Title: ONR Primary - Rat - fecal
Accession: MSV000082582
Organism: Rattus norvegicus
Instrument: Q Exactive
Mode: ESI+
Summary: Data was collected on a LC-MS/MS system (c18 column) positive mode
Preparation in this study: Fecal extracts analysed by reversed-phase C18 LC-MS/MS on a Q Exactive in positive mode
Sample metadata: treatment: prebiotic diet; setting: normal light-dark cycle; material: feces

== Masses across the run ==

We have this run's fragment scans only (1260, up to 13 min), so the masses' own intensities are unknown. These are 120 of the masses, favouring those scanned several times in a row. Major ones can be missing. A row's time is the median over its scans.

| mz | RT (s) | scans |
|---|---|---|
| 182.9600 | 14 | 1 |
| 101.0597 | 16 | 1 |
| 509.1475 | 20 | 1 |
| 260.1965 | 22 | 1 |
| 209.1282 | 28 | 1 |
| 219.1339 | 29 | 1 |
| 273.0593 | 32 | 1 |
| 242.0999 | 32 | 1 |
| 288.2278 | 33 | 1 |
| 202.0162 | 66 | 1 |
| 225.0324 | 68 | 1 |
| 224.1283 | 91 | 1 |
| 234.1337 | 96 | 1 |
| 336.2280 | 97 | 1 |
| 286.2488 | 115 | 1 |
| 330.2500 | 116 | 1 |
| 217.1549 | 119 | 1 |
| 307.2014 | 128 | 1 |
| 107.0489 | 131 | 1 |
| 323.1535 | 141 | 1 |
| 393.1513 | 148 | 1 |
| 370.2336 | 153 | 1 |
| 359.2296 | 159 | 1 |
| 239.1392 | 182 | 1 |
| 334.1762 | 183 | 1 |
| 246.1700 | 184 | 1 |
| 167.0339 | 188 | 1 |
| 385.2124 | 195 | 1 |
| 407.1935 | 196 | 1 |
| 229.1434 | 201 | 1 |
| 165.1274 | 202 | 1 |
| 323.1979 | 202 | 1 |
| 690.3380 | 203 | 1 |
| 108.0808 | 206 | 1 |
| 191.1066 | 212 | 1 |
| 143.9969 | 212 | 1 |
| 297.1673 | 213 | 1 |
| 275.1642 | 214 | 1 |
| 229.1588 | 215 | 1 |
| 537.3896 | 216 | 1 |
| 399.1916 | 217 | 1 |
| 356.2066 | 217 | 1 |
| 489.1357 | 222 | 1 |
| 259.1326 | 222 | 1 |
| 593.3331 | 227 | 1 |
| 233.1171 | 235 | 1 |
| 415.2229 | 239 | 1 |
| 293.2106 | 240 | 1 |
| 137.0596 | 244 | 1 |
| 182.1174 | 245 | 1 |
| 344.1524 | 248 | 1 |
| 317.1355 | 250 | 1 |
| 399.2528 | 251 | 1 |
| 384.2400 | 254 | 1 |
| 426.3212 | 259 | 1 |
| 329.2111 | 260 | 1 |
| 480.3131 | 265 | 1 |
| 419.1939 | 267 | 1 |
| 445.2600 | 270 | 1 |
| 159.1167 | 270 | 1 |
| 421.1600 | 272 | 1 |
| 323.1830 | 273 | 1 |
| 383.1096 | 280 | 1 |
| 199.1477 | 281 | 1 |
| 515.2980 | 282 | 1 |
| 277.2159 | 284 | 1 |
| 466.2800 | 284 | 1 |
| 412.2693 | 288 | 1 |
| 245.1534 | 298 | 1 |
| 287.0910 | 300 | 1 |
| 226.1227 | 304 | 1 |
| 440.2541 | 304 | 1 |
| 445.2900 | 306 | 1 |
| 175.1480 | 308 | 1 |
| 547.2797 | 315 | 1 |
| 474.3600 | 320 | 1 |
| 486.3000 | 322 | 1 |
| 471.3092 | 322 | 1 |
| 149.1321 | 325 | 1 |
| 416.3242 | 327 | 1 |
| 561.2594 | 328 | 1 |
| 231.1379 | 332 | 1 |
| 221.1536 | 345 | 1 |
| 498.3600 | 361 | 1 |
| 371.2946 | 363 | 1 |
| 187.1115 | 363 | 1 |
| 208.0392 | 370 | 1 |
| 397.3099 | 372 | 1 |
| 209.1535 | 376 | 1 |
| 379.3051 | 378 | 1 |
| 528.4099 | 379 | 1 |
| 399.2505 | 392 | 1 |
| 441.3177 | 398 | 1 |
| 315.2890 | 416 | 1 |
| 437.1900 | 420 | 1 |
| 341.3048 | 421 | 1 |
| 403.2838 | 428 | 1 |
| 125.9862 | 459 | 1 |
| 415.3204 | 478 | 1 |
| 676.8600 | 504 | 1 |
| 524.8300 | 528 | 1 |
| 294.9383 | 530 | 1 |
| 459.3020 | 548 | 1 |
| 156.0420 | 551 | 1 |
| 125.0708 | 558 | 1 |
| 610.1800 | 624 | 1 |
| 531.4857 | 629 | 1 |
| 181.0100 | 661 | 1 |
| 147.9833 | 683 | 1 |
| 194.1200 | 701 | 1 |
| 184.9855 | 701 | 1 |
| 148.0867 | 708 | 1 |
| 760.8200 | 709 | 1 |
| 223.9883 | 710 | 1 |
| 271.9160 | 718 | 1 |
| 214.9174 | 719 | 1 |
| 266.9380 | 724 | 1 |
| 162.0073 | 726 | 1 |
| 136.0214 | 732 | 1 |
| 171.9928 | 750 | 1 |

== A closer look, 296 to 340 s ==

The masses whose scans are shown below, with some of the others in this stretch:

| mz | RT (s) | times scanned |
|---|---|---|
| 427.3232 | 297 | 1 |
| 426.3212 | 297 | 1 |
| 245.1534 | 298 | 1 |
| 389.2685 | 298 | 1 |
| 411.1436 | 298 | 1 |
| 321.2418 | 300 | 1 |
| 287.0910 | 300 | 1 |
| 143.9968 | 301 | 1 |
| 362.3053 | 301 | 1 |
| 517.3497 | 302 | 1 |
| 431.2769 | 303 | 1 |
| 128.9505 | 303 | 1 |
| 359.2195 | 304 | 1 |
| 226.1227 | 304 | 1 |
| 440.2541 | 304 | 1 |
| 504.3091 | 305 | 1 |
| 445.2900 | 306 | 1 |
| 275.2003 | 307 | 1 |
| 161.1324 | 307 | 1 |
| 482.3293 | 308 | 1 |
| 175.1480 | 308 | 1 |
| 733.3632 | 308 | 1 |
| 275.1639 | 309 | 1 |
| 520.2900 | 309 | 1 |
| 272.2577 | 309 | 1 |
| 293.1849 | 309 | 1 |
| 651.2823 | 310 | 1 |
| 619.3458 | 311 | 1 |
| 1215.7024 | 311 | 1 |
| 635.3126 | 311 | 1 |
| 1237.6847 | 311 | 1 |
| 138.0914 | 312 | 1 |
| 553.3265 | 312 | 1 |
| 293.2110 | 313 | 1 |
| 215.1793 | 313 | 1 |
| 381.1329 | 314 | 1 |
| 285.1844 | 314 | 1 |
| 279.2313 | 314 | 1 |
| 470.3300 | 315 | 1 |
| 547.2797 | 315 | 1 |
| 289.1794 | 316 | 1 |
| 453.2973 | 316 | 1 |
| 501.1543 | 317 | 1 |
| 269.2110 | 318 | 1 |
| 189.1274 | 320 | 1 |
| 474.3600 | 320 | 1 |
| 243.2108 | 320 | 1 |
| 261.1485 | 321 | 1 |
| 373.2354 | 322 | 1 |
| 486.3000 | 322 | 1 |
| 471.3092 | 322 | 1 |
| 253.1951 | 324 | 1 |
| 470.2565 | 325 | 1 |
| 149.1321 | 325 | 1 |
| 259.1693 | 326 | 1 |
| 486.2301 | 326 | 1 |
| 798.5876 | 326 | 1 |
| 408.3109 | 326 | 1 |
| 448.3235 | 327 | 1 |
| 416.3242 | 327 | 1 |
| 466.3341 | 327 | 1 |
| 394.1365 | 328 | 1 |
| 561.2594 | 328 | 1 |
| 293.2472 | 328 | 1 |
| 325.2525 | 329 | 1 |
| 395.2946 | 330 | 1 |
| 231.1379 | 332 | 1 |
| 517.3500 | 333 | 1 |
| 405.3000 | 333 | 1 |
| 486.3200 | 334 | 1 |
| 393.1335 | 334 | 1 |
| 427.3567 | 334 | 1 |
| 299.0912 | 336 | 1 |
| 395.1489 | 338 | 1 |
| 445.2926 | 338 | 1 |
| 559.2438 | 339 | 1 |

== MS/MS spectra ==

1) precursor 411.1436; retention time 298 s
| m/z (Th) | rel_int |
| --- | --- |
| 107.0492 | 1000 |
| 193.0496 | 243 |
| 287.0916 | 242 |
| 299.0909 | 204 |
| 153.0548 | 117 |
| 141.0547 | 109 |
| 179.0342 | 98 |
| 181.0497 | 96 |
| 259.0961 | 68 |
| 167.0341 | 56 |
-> Composition C23H23O7+; not identified further. Estimated probability 0.99.
Assigned peaks: 107.0492 C7H7O+ | 141.0547 C7H9O3+ | 153.0548 C8H9O3+ | 167.0341 C8H7O4+ | 179.0342 C9H7O4+ | 181.0497 C9H9O4+ | 193.0496 C10H9O4+ | 259.0961 C15H15O4+ | 287.0916 C16H15O5+ | 299.0909 C17H15O5+

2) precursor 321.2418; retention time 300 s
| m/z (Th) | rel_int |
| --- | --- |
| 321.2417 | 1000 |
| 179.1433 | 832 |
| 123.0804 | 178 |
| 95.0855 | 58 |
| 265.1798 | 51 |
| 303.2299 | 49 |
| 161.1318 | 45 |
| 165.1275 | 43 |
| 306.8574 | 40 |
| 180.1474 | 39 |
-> Composition C20H33O3+; not identified further. Estimated probability 1.00.
Assigned peaks: 95.0855 C7H11+ | 123.0804 C8H11O+ | 161.1318 C12H17+ | 165.1275 C11H17O+ | 179.1433 C12H19O+ | 265.1798 C16H25O3+ (C4H8 lost) | 321.2417 precursor

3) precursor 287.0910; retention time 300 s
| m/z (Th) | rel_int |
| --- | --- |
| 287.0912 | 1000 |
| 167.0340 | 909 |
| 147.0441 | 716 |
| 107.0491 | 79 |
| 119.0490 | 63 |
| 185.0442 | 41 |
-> Composition C16H15O5+; not identified further. Estimated probability 1.00. Class: Flavonoids.
Assigned peaks: 107.0491 C7H7O+ | 119.0490 C8H7O+ | 147.0441 C9H7O2+ | 167.0340 C8H7O4+ | 185.0442 C8H9O5+ | 287.0912 precursor

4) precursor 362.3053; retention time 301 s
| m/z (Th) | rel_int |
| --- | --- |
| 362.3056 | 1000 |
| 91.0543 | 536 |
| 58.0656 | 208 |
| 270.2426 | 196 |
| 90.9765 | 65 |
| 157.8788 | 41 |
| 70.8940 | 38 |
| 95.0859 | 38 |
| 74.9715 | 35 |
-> Likely C[N+](C)(CCCCCCCCCCCCCC(=O)O)Cc1ccccc1 or a close isomer (C23H40NO2, [M]+). Estimated probability 0.75.
Assigned peaks: 58.0656 C3H8N+ | 91.0543 C7H7+ | 95.0859 C7H11+ | 270.2426 C16H32NO2+ (C7H8 lost) | 362.3056 precursor

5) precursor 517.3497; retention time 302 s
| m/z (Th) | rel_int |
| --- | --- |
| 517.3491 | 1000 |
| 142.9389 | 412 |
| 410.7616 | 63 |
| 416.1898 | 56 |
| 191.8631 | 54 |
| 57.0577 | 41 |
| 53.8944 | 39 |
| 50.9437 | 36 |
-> Ion formula probably C29H50NaO6+. This scan alone may not settle the call.

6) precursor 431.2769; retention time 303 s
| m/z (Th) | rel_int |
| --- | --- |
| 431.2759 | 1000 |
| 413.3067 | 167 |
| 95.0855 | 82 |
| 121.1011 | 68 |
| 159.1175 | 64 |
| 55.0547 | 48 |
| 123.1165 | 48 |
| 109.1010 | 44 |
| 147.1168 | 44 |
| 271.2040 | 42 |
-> Ion formula probably C24H40NaO5+. Estimated probability 0.55.
Assigned peaks: 55.0547 C4H7+ | 95.0855 C7H11+ | 109.1010 C8H13+ | 121.1011 C9H13+ | 123.1165 C9H15+ | 147.1168 C11H15+ | 159.1175 C12H15+ | 271.2040 C17H28NaO+ | 431.2759 precursor

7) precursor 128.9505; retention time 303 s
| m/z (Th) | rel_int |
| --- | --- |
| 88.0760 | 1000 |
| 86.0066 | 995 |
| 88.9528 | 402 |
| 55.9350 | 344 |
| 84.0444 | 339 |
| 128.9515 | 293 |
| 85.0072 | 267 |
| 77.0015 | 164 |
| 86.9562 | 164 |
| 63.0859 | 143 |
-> Likely inorganic or metal-containing ion. This scan alone may not settle the call. Estimated probability 0.78.

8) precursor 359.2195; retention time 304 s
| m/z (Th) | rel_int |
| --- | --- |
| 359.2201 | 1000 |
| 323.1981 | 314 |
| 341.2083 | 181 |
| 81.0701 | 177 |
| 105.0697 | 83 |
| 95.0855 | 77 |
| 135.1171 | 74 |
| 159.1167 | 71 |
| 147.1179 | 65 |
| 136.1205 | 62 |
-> Likely formula C20H32O4 ([M+Na]+, ion C20H32NaO4+). Estimated probability 0.84.
Structure candidates for C20H32O4 [M+Na]+, most likely first: Prostaglandin A1, CCCCCC(O)C=CC1C=CC(=O)C1CCCCCCC(=O)O (36%) | PGB1, CCCCCC(O)C=CC1=C(CCCCCCC(=O)O)C(=O)CC1 (9%) | CCCCCC(O)C=CC1CC(=O)C=C1CCCCCCC(=O)O (4%) | none of these (51%)
Assigned peaks: 81.0701 C6H9+ | 95.0855 C7H11+ | 105.0697 C8H9+ | 135.1171 C10H15+ | 147.1179 C11H15+ | 159.1167 C12H15+ | 341.2083 C20H30NaO3+ (H2O lost) | 359.2201 precursor

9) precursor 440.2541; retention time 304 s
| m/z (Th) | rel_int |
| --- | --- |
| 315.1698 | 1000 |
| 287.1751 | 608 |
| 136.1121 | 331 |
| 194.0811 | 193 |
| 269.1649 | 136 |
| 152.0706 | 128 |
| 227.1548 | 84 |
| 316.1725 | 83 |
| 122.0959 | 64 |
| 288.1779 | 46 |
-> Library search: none. Ranked ion formulas (unconfirmed): C25H34N3O4+ 0.71. The first would be C25H33N3O4 as [M+H]+. Assuming C25H34N3O4+: peaks explained: 315.1698 C18H23N2O3+, 287.1751 C17H23N2O2+, 269.1649 C17H21N2O+, 227.1548 C15H19N2+, 194.0811 C10H12NO3+, 152.0706 C8H10NO2+, 136.1121 C9H14N+, 122.0959 C8H12N+.

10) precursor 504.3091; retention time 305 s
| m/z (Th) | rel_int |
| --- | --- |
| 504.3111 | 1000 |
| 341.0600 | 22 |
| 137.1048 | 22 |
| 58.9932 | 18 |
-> Ion formula probably C27H47NNaO4S+. This ion alone may not settle the call.

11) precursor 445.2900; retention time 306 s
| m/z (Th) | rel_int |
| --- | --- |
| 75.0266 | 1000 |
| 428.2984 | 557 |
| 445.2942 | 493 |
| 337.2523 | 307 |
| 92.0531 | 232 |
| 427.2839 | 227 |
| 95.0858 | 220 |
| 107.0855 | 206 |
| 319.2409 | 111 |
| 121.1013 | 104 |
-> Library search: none. No confident formula. Low-mass fragments fit 121.1013 C9H13+, 107.0855 C8H11+, 95.0858 C7H11+.

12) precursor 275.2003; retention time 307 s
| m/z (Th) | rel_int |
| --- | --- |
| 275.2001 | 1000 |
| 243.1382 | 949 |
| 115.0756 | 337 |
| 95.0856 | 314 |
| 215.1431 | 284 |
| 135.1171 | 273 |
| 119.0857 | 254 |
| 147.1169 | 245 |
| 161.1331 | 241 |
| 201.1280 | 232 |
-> Composition C18H27O2+; not identified further. Estimated probability 1.00.
Assigned peaks: 95.0856 C7H11+ | 115.0756 C6H11O2+ | 119.0857 C9H11+ | 135.1171 C10H15+ | 147.1169 C11H15+ | 161.1331 C12H17+ | 201.1280 C14H17O+ (C4H10O lost) | 215.1431 C15H19O+ (C3H8O lost) | 275.2001 precursor

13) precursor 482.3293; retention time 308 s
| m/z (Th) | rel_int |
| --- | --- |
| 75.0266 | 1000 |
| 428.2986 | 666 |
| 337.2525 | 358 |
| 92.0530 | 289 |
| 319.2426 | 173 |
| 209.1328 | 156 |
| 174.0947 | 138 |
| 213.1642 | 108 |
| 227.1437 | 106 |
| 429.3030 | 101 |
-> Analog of Met-CA (CSCCC(NC(=O)CCC(C)C1CCC2C3C(O)CC4CC(O)CCC4(C)C3CC(O)C12C)C(=O)O); mass difference -58.0055, -C2H2O2. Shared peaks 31, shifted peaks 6. Formula C27H47NO4S, [M+H]+. The formula is firmer than the structure.
Assigned peaks: 75.0266 C3H7S+ | 92.0530 C3H10NS+ | 174.0947 C8H16NOS+ | 209.1328 C16H17+ | 213.1642 C16H21+ | 227.1437 C16H19O+ | 319.2426 C24H31+ | 337.2525 C24H33O+ | 428.2986 C27H42NOS+ (3 H2O lost)

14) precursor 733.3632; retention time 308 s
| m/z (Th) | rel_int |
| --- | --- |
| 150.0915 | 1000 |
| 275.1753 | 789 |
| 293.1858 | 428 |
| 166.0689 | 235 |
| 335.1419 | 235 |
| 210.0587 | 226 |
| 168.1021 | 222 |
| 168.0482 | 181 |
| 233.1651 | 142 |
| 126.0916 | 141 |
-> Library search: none. No confident formula. Low-mass fragments fit 150.0915 C9H12NO+, 126.0916 C7H12NO+.

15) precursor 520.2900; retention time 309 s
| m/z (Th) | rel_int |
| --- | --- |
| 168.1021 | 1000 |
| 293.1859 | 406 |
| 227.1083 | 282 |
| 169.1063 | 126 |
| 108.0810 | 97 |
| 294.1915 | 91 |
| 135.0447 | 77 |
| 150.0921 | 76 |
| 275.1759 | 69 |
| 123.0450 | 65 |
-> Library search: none. No confident formula. Low-mass fragments fit 150.0921 C9H12NO+, 108.0810 C7H10N+.

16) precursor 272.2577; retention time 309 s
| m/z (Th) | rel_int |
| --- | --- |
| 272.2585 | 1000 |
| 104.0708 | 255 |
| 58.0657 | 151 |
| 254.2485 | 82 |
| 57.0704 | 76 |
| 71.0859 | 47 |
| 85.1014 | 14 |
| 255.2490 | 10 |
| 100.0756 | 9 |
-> Likely 2-(Dodecyldimethylammonio)acetate, CCCCCCCCCCCC[N+](C)(C)CC(=O)[O-] or a close isomer (C16H33NO2, [M+H]+). Estimated probability 0.81.
Assigned peaks: 57.0704 C4H9+ | 58.0657 C3H8N+ | 71.0859 C5H11+ | 85.1014 C6H13+ | 104.0708 C4H10NO2+ | 254.2485 C16H32NO+ (H2O lost) | 272.2585 precursor

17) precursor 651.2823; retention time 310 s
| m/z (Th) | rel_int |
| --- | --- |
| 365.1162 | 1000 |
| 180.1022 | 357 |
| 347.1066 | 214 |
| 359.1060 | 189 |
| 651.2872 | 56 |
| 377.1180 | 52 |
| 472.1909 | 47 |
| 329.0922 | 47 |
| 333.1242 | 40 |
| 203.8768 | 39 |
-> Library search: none. Ranked ion formulas (unconfirmed): C40H40N2NaO5+ 0.46.

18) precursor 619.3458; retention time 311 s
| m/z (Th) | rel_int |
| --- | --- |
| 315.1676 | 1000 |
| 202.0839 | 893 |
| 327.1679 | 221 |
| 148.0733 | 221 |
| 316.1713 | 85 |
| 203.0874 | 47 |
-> Likely Stercobilinogen, CCC1C(=O)NC(Cc2[nH]c(Cc3[nH]c(CC4NC(=O)C(C)C4CC)c(C)c3CCC(=O)O)c(CCC(=O)O)c2C)C1C (C33H48N4O6, [M+Na]+). Estimated probability 0.77.
Structure candidates for C33H48N4O6 [M+Na]+, most likely first: Stercobilinogen, CCC1C(=O)NC(Cc2[nH]c(Cc3[nH]c(CC4NC(=O)C(C)C4CC)c(C)c3CCC(=O)O)c(CCC(=O)O)c2C)C1C (77%) | none of these (23%)
Assigned peaks: 148.0733 C7H11NNaO+ | 202.0839 C10H13NNaO2+

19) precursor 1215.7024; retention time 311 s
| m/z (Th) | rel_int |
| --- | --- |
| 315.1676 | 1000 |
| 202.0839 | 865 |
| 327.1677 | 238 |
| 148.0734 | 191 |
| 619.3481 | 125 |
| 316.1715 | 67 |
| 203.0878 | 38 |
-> Appears at about the same time as scan 18, and together they fit one molecule, C33H48N4O6, as [M+Na]+ there and [2M+Na]+ here. That would make the ion C66H96N8NaO12+.
Assigned peaks: 148.0734 C7H11NNaO+

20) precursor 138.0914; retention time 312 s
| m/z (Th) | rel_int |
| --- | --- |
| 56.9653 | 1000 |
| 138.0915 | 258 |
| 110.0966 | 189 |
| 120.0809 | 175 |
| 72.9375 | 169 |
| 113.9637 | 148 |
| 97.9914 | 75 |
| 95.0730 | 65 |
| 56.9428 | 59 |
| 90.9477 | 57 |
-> Composition C8H12NO+; not identified further. Much of the strong signal is not assigned to this ion.

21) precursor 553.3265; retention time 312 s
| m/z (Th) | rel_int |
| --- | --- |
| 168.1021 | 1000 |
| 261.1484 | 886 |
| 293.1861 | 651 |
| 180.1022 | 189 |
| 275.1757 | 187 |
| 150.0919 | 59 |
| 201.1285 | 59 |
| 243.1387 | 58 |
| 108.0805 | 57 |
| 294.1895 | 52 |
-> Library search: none. Ranked ion formulas (unconfirmed): C32H45N2O6+ 0.47. Low-mass fragments fit 150.0919 C9H12NO+, 108.0805 C7H10N+.

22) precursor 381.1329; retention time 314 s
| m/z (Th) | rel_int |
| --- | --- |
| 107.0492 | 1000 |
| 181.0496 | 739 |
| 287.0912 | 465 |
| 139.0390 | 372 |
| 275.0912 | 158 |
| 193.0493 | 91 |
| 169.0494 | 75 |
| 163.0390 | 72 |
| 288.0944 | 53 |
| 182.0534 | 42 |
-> Likely formula C22H20O6 ([M+H]+, ion C22H21O6+). Estimated probability 0.99.
Structure candidates for C22H20O6 [M+H]+, most likely first: O=C(CCc1ccc(O)cc1)c1c(O)cc(O)c(Cc2ccccc2O)c1O (in silico) (17%) | CC(=O)c1c(O)c(Cc2ccccc2O)c(O)c(Cc2ccccc2O)c1O (4%) | none of these (79%)
Assigned peaks: 107.0492 C7H7O+ | 139.0390 C7H7O3+ | 163.0390 C9H7O3+ | 169.0494 C8H9O4+ | 181.0496 C9H9O4+ | 193.0493 C10H9O4+ | 275.0912 C15H15O5+ | 287.0912 C16H15O5+ (C6H6O lost)

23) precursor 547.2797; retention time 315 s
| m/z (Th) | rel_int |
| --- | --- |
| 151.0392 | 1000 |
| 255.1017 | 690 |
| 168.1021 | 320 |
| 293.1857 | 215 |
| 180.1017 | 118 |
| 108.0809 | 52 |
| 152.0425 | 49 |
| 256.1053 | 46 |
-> Ion formula probably C32H39N2O6+. Estimated probability 0.65.
Assigned peaks: 108.0809 C7H10N+ | 151.0392 C8H7O3+ | 168.1021 C9H14NO2+ | 180.1017 C10H14NO2+ | 255.1017 C16H15O3+ | 293.1857 C16H25N2O3+

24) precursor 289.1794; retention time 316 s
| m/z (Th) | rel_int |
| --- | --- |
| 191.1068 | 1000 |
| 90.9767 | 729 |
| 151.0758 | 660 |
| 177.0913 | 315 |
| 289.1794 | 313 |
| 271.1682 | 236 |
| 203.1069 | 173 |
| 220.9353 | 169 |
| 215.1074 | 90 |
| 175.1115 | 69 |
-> Likely formula C18H24O3 ([M+H]+, ion C18H25O3+). Estimated probability 0.74.
Assigned peaks: 151.0758 C9H11O2+ | 175.1115 C12H15O+ | 177.0913 C11H13O2+ | 191.1068 C12H15O2+ (C6H10O lost) | 203.1069 C13H15O2+ (C5H10O lost) | 215.1074 C14H15O2+ (C4H10O lost) | 289.1794 precursor

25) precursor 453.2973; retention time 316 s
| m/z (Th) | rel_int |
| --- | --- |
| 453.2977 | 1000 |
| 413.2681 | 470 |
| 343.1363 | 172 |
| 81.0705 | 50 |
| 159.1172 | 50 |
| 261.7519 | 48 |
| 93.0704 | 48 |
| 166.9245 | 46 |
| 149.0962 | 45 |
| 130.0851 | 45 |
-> Composition C27H42NaO4+; not identified further. This ion alone may not settle the call.

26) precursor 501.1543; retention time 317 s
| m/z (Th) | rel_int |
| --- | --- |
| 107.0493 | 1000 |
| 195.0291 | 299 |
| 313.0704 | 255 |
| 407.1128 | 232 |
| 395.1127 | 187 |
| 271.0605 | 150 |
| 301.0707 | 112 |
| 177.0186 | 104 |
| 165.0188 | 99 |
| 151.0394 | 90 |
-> Likely formula C29H24O8 ([M+H]+, ion C29H25O8+). Estimated probability 0.97.
Structure candidates for C29H24O8 [M+H]+, most likely first: gericudranin D, O=C1c2c(O)c(Cc3ccc(O)cc3)c(O)c(Cc3ccc(O)cc3)c2OC(c2ccc(O)cc2)C1O (14%) | none of these (86%)
Assigned peaks: 107.0493 C7H7O+ | 151.0394 C8H7O3+ | 165.0188 C8H5O4+ | 177.0186 C9H5O4+ | 195.0291 C9H7O5+ | 271.0605 C15H11O5+ | 301.0707 C16H13O6+ | 313.0704 C17H13O6+ | 395.1127 C22H19O7+ | 407.1128 C23H19O7+ (C6H6O lost)

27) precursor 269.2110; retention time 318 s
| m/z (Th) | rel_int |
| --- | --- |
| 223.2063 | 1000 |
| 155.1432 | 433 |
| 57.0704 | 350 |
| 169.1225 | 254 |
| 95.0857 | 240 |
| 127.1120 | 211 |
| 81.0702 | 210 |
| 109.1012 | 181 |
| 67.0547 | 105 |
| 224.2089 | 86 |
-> Composition C16H29O3+; not identified further. Estimated probability 0.98.
Assigned peaks: 57.0704 C4H9+ | 67.0547 C5H7+ | 81.0702 C6H9+ | 95.0857 C7H11+ | 109.1012 C8H13+ | 127.1120 C8H15O+ | 155.1432 C10H19O+ | 169.1225 C10H17O2+ | 223.2063 C15H27O+ (CH2O2 lost)

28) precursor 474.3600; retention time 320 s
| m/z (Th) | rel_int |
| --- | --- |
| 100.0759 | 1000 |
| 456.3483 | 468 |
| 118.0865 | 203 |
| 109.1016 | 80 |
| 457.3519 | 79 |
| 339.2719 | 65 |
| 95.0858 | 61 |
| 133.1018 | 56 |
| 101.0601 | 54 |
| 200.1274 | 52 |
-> Tentatively Val-UDCA, CC(C)C(NC(=O)CCC(C)C1CCC2C3C(O)CC4CC(O)CCC4(C)C3CCC12C)C(=O)O or a related isomer (C29H49NO5, [M+H-H2O]+). Estimated probability 0.66.
Assigned peaks: 95.0858 C7H11+ | 100.0759 C5H10NO+ | 101.0601 C5H9O2+ | 109.1016 C8H13+ | 118.0865 C5H12NO2+ | 133.1018 C10H13+ | 200.1274 C10H18NO3+ | 456.3483 C29H46NO3+ (H2O lost)

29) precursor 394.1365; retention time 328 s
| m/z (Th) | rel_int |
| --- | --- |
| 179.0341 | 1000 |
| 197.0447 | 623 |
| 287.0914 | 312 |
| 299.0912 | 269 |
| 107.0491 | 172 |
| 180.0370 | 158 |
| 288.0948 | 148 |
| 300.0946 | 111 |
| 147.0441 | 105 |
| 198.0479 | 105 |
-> Tentatively methylphelligrin A, COc1cc2c(c(O)c1Cc1ccccc1O)C(=O)CC(c1ccc(O)cc1)O2 or a related isomer (C23H20O6, [M+H]+). The selected precursor is its M+1 isotope peak. Estimated probability 0.51.

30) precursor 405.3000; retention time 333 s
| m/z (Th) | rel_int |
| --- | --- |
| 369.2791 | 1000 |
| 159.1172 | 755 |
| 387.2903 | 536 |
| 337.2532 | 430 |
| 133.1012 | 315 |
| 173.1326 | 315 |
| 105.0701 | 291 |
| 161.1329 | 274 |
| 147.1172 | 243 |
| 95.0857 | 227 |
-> C25H40O4, [M+H]+: COC(=O)CCC(C)C1CCC2C3CC(=O)C4CC(O)CCC4(C)C3CCC12C or an isomer (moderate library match).
Assigned peaks: 95.0857 C7H11+ | 105.0701 C8H9+ | 133.1012 C10H13+ | 147.1172 C11H15+ | 159.1172 C12H15+ | 161.1329 C12H17+ | 173.1326 C13H17+ | 337.2532 C24H33O+ | 369.2791 C25H37O2+ (2 H2O lost) | 387.2903 C25H39O3+ (H2O lost)

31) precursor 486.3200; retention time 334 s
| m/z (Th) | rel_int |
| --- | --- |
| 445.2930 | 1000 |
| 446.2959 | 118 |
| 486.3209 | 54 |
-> Ion formula probably C27H45NNaO5+. This ion alone may not settle the call. Estimated probability 0.75.
Assigned peaks: 445.2930 C25H42NaO5+ (C2H3N lost) | 486.3209 precursor

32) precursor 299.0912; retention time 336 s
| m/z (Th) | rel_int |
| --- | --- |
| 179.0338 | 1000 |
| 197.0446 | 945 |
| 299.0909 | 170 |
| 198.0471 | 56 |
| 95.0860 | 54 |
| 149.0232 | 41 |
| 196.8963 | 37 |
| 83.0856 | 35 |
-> Ion formula probably C17H15O5+. Estimated probability 0.51.
Assigned peaks: 149.0232 C8H5O3+ | 179.0338 C9H7O4+ | 197.0446 C9H9O5+ | 299.0909 precursor

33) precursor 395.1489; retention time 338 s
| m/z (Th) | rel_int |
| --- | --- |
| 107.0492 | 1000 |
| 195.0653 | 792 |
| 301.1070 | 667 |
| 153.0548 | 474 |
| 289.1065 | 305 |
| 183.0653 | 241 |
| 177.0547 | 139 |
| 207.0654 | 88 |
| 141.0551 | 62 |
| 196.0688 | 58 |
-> Composition C23H23O6+; not identified further. Estimated probability 1.00. Class: Diarylheptanoids.
Assigned peaks: 107.0492 C7H7O+ | 141.0551 C7H9O3+ | 153.0548 C8H9O3+ | 177.0547 C10H9O3+ | 183.0653 C9H11O4+ | 195.0653 C10H11O4+ | 207.0654 C11H11O4+ | 289.1065 C16H17O5+ | 301.1070 C17H17O5+ (C6H6O lost)

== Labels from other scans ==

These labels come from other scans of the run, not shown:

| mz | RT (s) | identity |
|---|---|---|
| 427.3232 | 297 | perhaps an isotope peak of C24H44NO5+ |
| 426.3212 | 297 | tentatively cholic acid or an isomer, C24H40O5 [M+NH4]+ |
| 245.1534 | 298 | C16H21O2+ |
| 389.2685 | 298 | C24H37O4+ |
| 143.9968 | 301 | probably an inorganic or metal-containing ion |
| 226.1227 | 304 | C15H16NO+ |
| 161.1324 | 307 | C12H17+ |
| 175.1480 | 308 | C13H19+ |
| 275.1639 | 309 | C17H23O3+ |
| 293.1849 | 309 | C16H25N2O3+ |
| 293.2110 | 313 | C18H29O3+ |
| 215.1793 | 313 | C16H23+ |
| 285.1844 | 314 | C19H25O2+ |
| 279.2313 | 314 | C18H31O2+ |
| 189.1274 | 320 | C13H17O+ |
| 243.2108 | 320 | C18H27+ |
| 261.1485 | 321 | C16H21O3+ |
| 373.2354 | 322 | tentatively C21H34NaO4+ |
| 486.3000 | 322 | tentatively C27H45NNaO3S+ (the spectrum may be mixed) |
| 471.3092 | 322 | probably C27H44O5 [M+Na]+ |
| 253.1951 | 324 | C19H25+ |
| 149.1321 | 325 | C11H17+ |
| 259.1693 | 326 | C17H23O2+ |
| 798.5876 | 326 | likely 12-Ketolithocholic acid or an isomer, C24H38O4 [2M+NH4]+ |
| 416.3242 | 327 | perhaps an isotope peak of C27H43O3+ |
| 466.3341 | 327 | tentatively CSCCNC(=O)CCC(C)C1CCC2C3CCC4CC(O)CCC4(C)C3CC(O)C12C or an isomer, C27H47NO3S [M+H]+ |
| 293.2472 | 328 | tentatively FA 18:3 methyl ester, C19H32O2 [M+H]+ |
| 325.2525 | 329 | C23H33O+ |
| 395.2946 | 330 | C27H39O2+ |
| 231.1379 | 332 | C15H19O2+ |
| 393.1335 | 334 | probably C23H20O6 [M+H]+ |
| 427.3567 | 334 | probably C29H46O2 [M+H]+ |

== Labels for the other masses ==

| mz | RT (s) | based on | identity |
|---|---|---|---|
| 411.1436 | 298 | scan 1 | C23H23O7+ |
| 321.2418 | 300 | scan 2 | C20H33O3+ |
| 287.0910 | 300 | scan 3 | C16H15O5+ |
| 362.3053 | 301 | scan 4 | likely C[N+](C)(CCCCCCCCCCCCCC(=O)O)Cc1ccccc1 or an isomer, C23H40NO2 [M]+ |
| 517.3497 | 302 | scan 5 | tentatively C29H50NaO6+ |
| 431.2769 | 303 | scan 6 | tentatively C24H40NaO5+ |
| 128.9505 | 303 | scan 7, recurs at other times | probably an inorganic or metal-containing ion (perhaps background, or a peak's tail) |
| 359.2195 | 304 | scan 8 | probably C20H32O4 [M+Na]+ |
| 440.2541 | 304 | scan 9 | unassigned |
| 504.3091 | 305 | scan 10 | tentatively C27H47NNaO4S+ |
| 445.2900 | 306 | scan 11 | unassigned |
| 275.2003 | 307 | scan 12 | C18H27O2+ |
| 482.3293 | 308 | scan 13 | probably C27H47NO4S [M+H]+ |
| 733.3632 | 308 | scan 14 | unassigned |
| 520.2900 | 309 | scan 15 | unassigned |
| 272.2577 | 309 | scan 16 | likely 2-(Dodecyldimethylammonio)acetate or an isomer, C16H33NO2 [M+H]+, usually a lab contaminant |
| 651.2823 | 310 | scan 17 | unassigned |
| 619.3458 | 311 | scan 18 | likely Stercobilinogen, C33H48N4O6 [M+Na]+ |
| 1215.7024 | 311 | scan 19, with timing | probably [2M+Na]+ of the molecule that gives 619.3458 (likely Stercobilinogen) |
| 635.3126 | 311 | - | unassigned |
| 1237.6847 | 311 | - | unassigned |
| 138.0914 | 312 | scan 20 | probably C8H12NO+ (the spectrum may be mixed) |
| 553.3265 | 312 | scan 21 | unassigned |
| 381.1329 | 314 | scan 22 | probably C22H20O6 [M+H]+ |
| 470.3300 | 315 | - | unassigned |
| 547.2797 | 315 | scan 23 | tentatively C32H39N2O6+ |
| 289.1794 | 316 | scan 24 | probably C18H24O3 [M+H]+ |
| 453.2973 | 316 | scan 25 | probably C27H42NaO4+ |
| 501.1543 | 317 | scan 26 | probably C29H24O8 [M+H]+ |
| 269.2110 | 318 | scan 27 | C16H29O3+ |
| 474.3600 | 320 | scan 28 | tentatively Val-UDCA or an isomer, C29H49NO5 [M+H-H2O]+ |
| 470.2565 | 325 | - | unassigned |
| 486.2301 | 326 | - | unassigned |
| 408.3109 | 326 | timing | probably [M+NH4]+ of the molecule that gives 798.5876 (likely 12-Ketolithocholic acid or an isomer) |
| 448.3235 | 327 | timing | probably [M+H-H2O]+ of the molecule that gives 466.3341 (C27H47NO3S) |
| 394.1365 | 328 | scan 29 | perhaps an isotope peak of C23H21O6+ |
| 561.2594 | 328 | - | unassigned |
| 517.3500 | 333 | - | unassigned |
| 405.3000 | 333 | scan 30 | tentatively COC(=O)CCC(C)C1CCC2C3CC(=O)C4CC(O)CCC4(C)C3CCC12C or an isomer, C25H40O4 [M+H]+ |
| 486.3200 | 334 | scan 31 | tentatively C27H45NNaO5+ |
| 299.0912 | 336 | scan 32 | tentatively C17H15O5+ |
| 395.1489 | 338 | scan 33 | C23H23O6+ |
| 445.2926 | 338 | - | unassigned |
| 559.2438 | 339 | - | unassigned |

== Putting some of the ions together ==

- At 311 s, 2 masses probably come from one molecule, likely Stercobilinogen (C33H48N4O6): 619.3458 [M+Na]+ and 1215.7024 [2M+Na]+.
- At 326 s, 2 masses probably come from one molecule, likely 12-Ketolithocholic acid or an isomer (C24H38O4): 798.5876 [2M+NH4]+ and 408.3109 [M+NH4]+.
- At 327 s, 2 masses probably come from one molecule, tentatively CSCCNC(=O)CCC(C)C1CCC2C3CCC4CC(O)CCC4(C)C3CC(O)C12C or an isomer (C27H47NO3S): 466.3341 [M+H]+ and 448.3235 [M+H-H2O]+.